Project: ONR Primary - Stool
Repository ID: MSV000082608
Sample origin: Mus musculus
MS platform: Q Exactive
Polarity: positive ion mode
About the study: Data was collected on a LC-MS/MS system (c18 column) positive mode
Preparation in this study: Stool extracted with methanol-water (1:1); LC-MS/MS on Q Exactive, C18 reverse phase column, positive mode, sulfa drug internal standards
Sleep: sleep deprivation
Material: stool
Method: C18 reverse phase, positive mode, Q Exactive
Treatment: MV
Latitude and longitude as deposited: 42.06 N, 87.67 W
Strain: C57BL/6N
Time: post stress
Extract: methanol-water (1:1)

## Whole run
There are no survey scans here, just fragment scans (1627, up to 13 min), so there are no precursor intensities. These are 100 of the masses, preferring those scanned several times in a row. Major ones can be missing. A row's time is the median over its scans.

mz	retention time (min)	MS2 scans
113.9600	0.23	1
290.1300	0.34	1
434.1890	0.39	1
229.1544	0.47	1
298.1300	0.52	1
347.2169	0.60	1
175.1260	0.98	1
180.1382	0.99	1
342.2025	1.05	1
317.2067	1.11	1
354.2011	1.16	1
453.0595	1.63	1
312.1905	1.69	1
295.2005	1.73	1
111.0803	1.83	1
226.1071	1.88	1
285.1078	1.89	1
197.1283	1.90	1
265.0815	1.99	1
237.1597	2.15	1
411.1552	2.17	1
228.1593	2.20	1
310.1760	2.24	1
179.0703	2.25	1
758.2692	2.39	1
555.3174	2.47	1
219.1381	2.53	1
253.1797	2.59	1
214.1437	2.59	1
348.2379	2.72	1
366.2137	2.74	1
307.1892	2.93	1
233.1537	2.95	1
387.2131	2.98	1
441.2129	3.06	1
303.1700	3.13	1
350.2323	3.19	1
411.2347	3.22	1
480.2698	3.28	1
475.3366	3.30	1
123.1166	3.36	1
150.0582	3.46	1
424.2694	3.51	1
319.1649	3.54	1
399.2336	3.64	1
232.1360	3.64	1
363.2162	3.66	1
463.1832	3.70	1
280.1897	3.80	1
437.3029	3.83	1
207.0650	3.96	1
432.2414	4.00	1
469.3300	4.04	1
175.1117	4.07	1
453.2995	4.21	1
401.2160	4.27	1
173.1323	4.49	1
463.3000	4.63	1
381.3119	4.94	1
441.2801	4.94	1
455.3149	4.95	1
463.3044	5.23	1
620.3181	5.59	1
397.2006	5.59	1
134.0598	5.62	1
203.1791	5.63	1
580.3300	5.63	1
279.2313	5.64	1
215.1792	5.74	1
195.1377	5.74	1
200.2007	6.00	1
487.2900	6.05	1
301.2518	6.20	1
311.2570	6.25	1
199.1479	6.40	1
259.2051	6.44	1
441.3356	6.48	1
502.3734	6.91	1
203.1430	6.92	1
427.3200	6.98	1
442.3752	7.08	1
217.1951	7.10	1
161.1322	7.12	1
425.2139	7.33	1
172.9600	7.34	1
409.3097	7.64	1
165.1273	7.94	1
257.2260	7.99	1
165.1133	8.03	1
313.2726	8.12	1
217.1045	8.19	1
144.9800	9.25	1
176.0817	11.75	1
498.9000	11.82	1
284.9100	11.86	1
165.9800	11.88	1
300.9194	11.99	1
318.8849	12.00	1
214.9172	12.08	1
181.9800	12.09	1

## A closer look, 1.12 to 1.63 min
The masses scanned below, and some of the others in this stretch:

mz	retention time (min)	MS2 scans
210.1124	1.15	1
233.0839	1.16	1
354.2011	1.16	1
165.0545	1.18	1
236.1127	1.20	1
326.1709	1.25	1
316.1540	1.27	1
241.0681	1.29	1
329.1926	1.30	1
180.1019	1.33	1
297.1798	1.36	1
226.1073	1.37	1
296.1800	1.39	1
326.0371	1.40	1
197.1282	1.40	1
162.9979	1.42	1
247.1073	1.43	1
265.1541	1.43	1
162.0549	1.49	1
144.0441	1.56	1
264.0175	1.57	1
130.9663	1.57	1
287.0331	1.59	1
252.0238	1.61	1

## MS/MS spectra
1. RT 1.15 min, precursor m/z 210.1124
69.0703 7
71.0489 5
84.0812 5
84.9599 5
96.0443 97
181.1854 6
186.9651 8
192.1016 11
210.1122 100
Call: Likely formula C11H15NO3 ([M+H]+, ion C11H16NO3+). Confidence 0.70.
Ranked candidates for C11H15NO3 [M+H]+: 6-(4-oxo-1-pyridinyl)hexanoic acid, O=C(O)CCCCCn1ccc(=O)cc1: 43%; 6-pyridin-3-yloxyhexanoic acid, O=C(O)CCCCCOc1cccnc1: 9%; other: 48%
Assigned peaks: m/z 210.1122 C11H16NO3+ (precursor); m/z 192.1016 C11H14NO2+; m/z 96.0443 C5H6NO+; m/z 84.0812 C5H10N+; m/z 71.0489 C4H7O+; m/z 69.0703 C5H9+

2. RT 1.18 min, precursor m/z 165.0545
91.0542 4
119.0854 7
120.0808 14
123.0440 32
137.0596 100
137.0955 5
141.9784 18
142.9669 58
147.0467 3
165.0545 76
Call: Mass differences fit CO to 137.0596, C2H2O to 123.0440. Small ions: 123.0440 C7H7O2+.

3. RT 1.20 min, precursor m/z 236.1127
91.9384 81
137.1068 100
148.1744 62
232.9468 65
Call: Ion formula probably C9H18NO6+. This ion alone may not settle the call. Much of the strong signal is not assigned to this ion.

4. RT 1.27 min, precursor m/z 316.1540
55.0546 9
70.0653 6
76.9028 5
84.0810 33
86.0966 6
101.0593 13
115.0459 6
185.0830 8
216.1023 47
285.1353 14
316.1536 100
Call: Ion formula C18H22NO4+; adduct and structure open. Confidence 0.99.
Assigned peaks: m/z 316.1536 C18H22NO4+ (precursor); m/z 285.1353 C17H19NO3+•; m/z 216.1023 C13H14NO2+; m/z 185.0830 C12H11NO+•; m/z 101.0593 C5H9O2+; m/z 86.0966 C5H12N+; m/z 84.0810 C5H10N+; m/z 70.0653 C4H8N+; m/z 55.0546 C4H7+

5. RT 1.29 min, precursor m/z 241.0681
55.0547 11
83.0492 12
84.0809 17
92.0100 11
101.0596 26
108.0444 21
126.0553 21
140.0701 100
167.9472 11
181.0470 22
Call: Mass differences fit C2H4O2 to 181.0470. Small ions: 108.0444 C6H6NO+, 101.0596 C5H9O2+, 83.0492 C5H7O+, 55.0547 C4H7+.

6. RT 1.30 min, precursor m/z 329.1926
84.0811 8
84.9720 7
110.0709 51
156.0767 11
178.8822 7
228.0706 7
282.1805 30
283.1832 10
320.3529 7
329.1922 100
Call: Ranked ion formulas (unconfirmed): C13H25N6O4+ 0.40. Small ions: 156.0767 C6H10N3O2+, 110.0709 C5H8N3+, 84.0811 C5H10N+. Possible markers: 110.0709 (histidine immonium), 84.0811 (lysine or pipecolate immonium).

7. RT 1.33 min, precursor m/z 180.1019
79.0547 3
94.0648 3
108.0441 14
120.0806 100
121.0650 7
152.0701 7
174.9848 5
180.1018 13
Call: Likely formula C10H13NO2 ([M+H]+, ion C10H14NO2+). Confidence 0.93.
Ranked candidates for C10H13NO2 [M+H]+: N-[4-(2-hydroxyethyl)phenyl]acetamide, CC(=O)Nc1ccc(CCO)cc1: 6%; Methyl l-phenylalaninate, COC(=O)C(N)Cc1ccccc1: 4%; other: 90%
Assigned peaks: m/z 180.1018 C10H14NO2+ (precursor); m/z 152.0701 C8H10NO2+; m/z 121.0650 C8H9O+; m/z 120.0806 C8H10N+; m/z 108.0441 C6H6NO+

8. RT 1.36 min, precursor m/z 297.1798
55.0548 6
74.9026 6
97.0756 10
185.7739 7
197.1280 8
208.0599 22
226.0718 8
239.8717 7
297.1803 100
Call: Ion formula probably C15H25N2O4+. A better scan would help confirm this.

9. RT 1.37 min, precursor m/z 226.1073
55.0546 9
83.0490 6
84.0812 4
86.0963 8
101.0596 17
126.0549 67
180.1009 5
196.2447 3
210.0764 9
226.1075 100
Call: Likely formula C11H15NO4 ([M+H]+, ion C11H16NO4+). Confidence 0.91.
Ranked candidates for C11H15NO4 [M+H]+: 5-(3-hydroxy-2-methyl-4-oxo-1-pyridinyl)pentanoic acid, Cc1c(O)c(=O)ccn1CCCCC(=O)O: 17%; Cc1cc(O)cc(=O)n1CCCCC(=O)O (in silico): 6%; other: 77%
Assigned peaks: m/z 226.1075 C11H16NO4+ (precursor); m/z 210.0764 C10H12NO4+; m/z 180.1009 C10H14NO2+; m/z 126.0549 C6H8NO2+; m/z 101.0596 C5H9O2+; m/z 86.0963 C5H12N+; m/z 84.0812 C5H10N+; m/z 83.0490 C5H7O+; m/z 55.0546 C4H7+

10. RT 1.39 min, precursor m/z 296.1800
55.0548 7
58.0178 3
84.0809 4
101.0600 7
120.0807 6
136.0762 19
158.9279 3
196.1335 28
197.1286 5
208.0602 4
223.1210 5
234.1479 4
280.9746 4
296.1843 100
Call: Small ions: 136.0762 C8H10NO+, 120.0807 C8H10N+, 101.0600 C5H9O2+, 84.0809 C5H10N+, 55.0548 C4H7+. Possible markers: 136.0762 (tyrosine immonium), 120.0807 (phenylalanine immonium).

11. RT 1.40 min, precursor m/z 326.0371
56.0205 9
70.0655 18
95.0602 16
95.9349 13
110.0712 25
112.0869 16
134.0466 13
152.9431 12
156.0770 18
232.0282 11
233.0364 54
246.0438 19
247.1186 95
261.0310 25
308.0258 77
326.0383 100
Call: Ion formula C11H12N5O3S2+; adduct and structure open. Confidence 0.94.
Assigned peaks: m/z 326.0383 C11H12N5O3S2+ (precursor); m/z 308.0258 C11H10N5O2S2+; m/z 261.0310 C10H7N5O2S+•; m/z 246.0438 C10H8N5OS+; m/z 233.0364 C9H7N5OS+•; m/z 232.0282 C9H6N5OS+; m/z 134.0466 C5H4N5+; m/z 110.0712 C5H8N3+; m/z 95.0602 C5H7N2+; m/z 70.0655 C4H8N+

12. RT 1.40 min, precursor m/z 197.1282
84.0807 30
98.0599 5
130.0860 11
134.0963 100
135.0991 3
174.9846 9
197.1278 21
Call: [M+H]+ of C10H16N2O2, probably alpha-Amino-1H-pyrrole-1-hexanoic acid, NC(CCCCn1cccc1)C(=O)O. Confidence 0.72. Likely class: Carboxylic acids and derivatives.
Ranked candidates for C10H16N2O2 [M+H]+: alpha-Amino-1H-pyrrole-1-hexanoic acid, NC(CCCCn1cccc1)C(=O)O: 72%; other: 28%
Assigned peaks: m/z 197.1278 C10H17N2O2+ (precursor); m/z 134.0963 C9H12N+; m/z 130.0860 C6H12NO2+ (*CCCCC(N)C(=O)O); m/z 98.0599 C5H8NO+; m/z 84.0807 C5H10N+

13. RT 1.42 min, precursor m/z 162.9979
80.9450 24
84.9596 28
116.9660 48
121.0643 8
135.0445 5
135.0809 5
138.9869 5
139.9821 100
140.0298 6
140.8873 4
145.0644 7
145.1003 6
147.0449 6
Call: Reads as inorganic or metal-containing ion. Confidence 0.80.

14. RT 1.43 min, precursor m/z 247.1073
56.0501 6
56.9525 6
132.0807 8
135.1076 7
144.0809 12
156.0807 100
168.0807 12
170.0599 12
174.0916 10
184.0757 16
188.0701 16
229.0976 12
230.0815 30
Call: Likely formula C13H14N2O3 ([M+H]+, ion C13H15N2O3+). Confidence 0.97.
Ranked candidates for C13H14N2O3 [M+H]+: O=C(O)C1Cc2c([nH]c3ccccc23)C(CO)N1: 36%; N-Acetyltryptophan, CC(=O)NC(Cc1c[nH]c2ccccc12)C(=O)O: 4%; other: 60%
Assigned peaks: m/z 230.0815 C13H12NO3+; m/z 229.0976 C13H13N2O2+; m/z 188.0701 C11H10NO2+; m/z 184.0757 C12H10NO+; m/z 174.0916 C11H12NO+; m/z 170.0599 C11H8NO+; m/z 168.0807 C12H10N+; m/z 156.0807 C11H10N+; m/z 144.0809 C10H10N+; m/z 132.0807 C9H10N+; m/z 56.0501 C3H6N+

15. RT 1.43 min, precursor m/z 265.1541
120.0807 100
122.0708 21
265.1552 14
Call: Ion formula probably C14H21N2O3+. Confidence 0.54.
Assigned peaks: m/z 265.1552 C14H21N2O3+ (precursor); m/z 120.0807 C8H10N+

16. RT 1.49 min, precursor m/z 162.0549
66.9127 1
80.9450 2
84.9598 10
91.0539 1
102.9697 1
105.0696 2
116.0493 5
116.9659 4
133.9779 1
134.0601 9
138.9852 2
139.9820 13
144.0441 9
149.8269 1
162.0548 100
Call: Likely formula C9H7NO2 ([M+H]+, ion C9H8NO2+).

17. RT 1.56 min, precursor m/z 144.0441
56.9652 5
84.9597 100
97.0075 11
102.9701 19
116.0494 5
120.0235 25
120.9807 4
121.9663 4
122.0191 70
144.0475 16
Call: Elutes with scan 16, and together they fit one molecule, C9H7NO2, as [M+H]+ there and [M+H-H2O]+ here. The ion is then C9H6NO+.

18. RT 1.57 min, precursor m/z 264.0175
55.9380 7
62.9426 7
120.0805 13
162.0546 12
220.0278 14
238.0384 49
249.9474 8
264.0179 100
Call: Mass differences fit CO2 to 220.0278.

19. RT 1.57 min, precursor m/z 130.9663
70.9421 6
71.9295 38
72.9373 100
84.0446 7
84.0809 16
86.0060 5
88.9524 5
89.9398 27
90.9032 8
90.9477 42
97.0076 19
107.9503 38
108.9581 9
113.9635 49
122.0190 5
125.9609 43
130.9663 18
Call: Reads as inorganic or metal-containing ion. Confidence 0.80.

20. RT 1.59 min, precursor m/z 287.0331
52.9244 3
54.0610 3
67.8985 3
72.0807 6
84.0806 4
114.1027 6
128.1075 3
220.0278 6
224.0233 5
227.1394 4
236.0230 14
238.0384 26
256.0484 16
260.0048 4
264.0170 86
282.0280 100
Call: Small ions: 72.0807 C4H10N+.

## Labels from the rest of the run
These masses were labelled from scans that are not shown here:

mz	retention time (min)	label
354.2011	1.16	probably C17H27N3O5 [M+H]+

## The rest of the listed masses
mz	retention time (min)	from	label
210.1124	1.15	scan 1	probably C11H15NO3 [M+H]+
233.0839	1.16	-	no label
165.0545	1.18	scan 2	no label
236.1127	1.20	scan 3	tentatively C9H18NO6+ (the spectrum may be mixed)
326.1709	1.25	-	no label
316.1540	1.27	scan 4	C18H22NO4+
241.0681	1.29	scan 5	no label
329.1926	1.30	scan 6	no label
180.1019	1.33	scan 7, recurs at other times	probably C10H13NO2 [M+H]+ (perhaps background, or a peak's tail)
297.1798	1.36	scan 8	tentatively C15H25N2O4+
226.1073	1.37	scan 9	probably C11H15NO4 [M+H]+
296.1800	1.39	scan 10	no label
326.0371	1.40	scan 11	C11H12N5O3S2+
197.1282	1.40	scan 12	likely alpha-Amino-1H-pyrrole-1-hexanoic acid, C10H16N2O2 [M+H]+
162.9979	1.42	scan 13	probably an inorganic or metal-containing ion
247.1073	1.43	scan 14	probably C13H14N2O3 [M+H]+
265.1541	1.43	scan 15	tentatively C14H21N2O3+
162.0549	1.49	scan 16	probably C9H7NO2 [M+H]+
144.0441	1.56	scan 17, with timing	probably [M+H-H2O]+ of the molecule that gives 162.0549 (C9H7NO2)
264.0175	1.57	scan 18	no label
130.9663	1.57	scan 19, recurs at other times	probably an inorganic or metal-containing ion (perhaps background, or a peak's tail)
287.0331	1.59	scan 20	no label
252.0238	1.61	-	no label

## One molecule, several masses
- At 1.49 min, 2 masses probably come from one molecule, C9H7NO2: 162.0549 [M+H]+ and 144.0441 [M+H-H2O]+.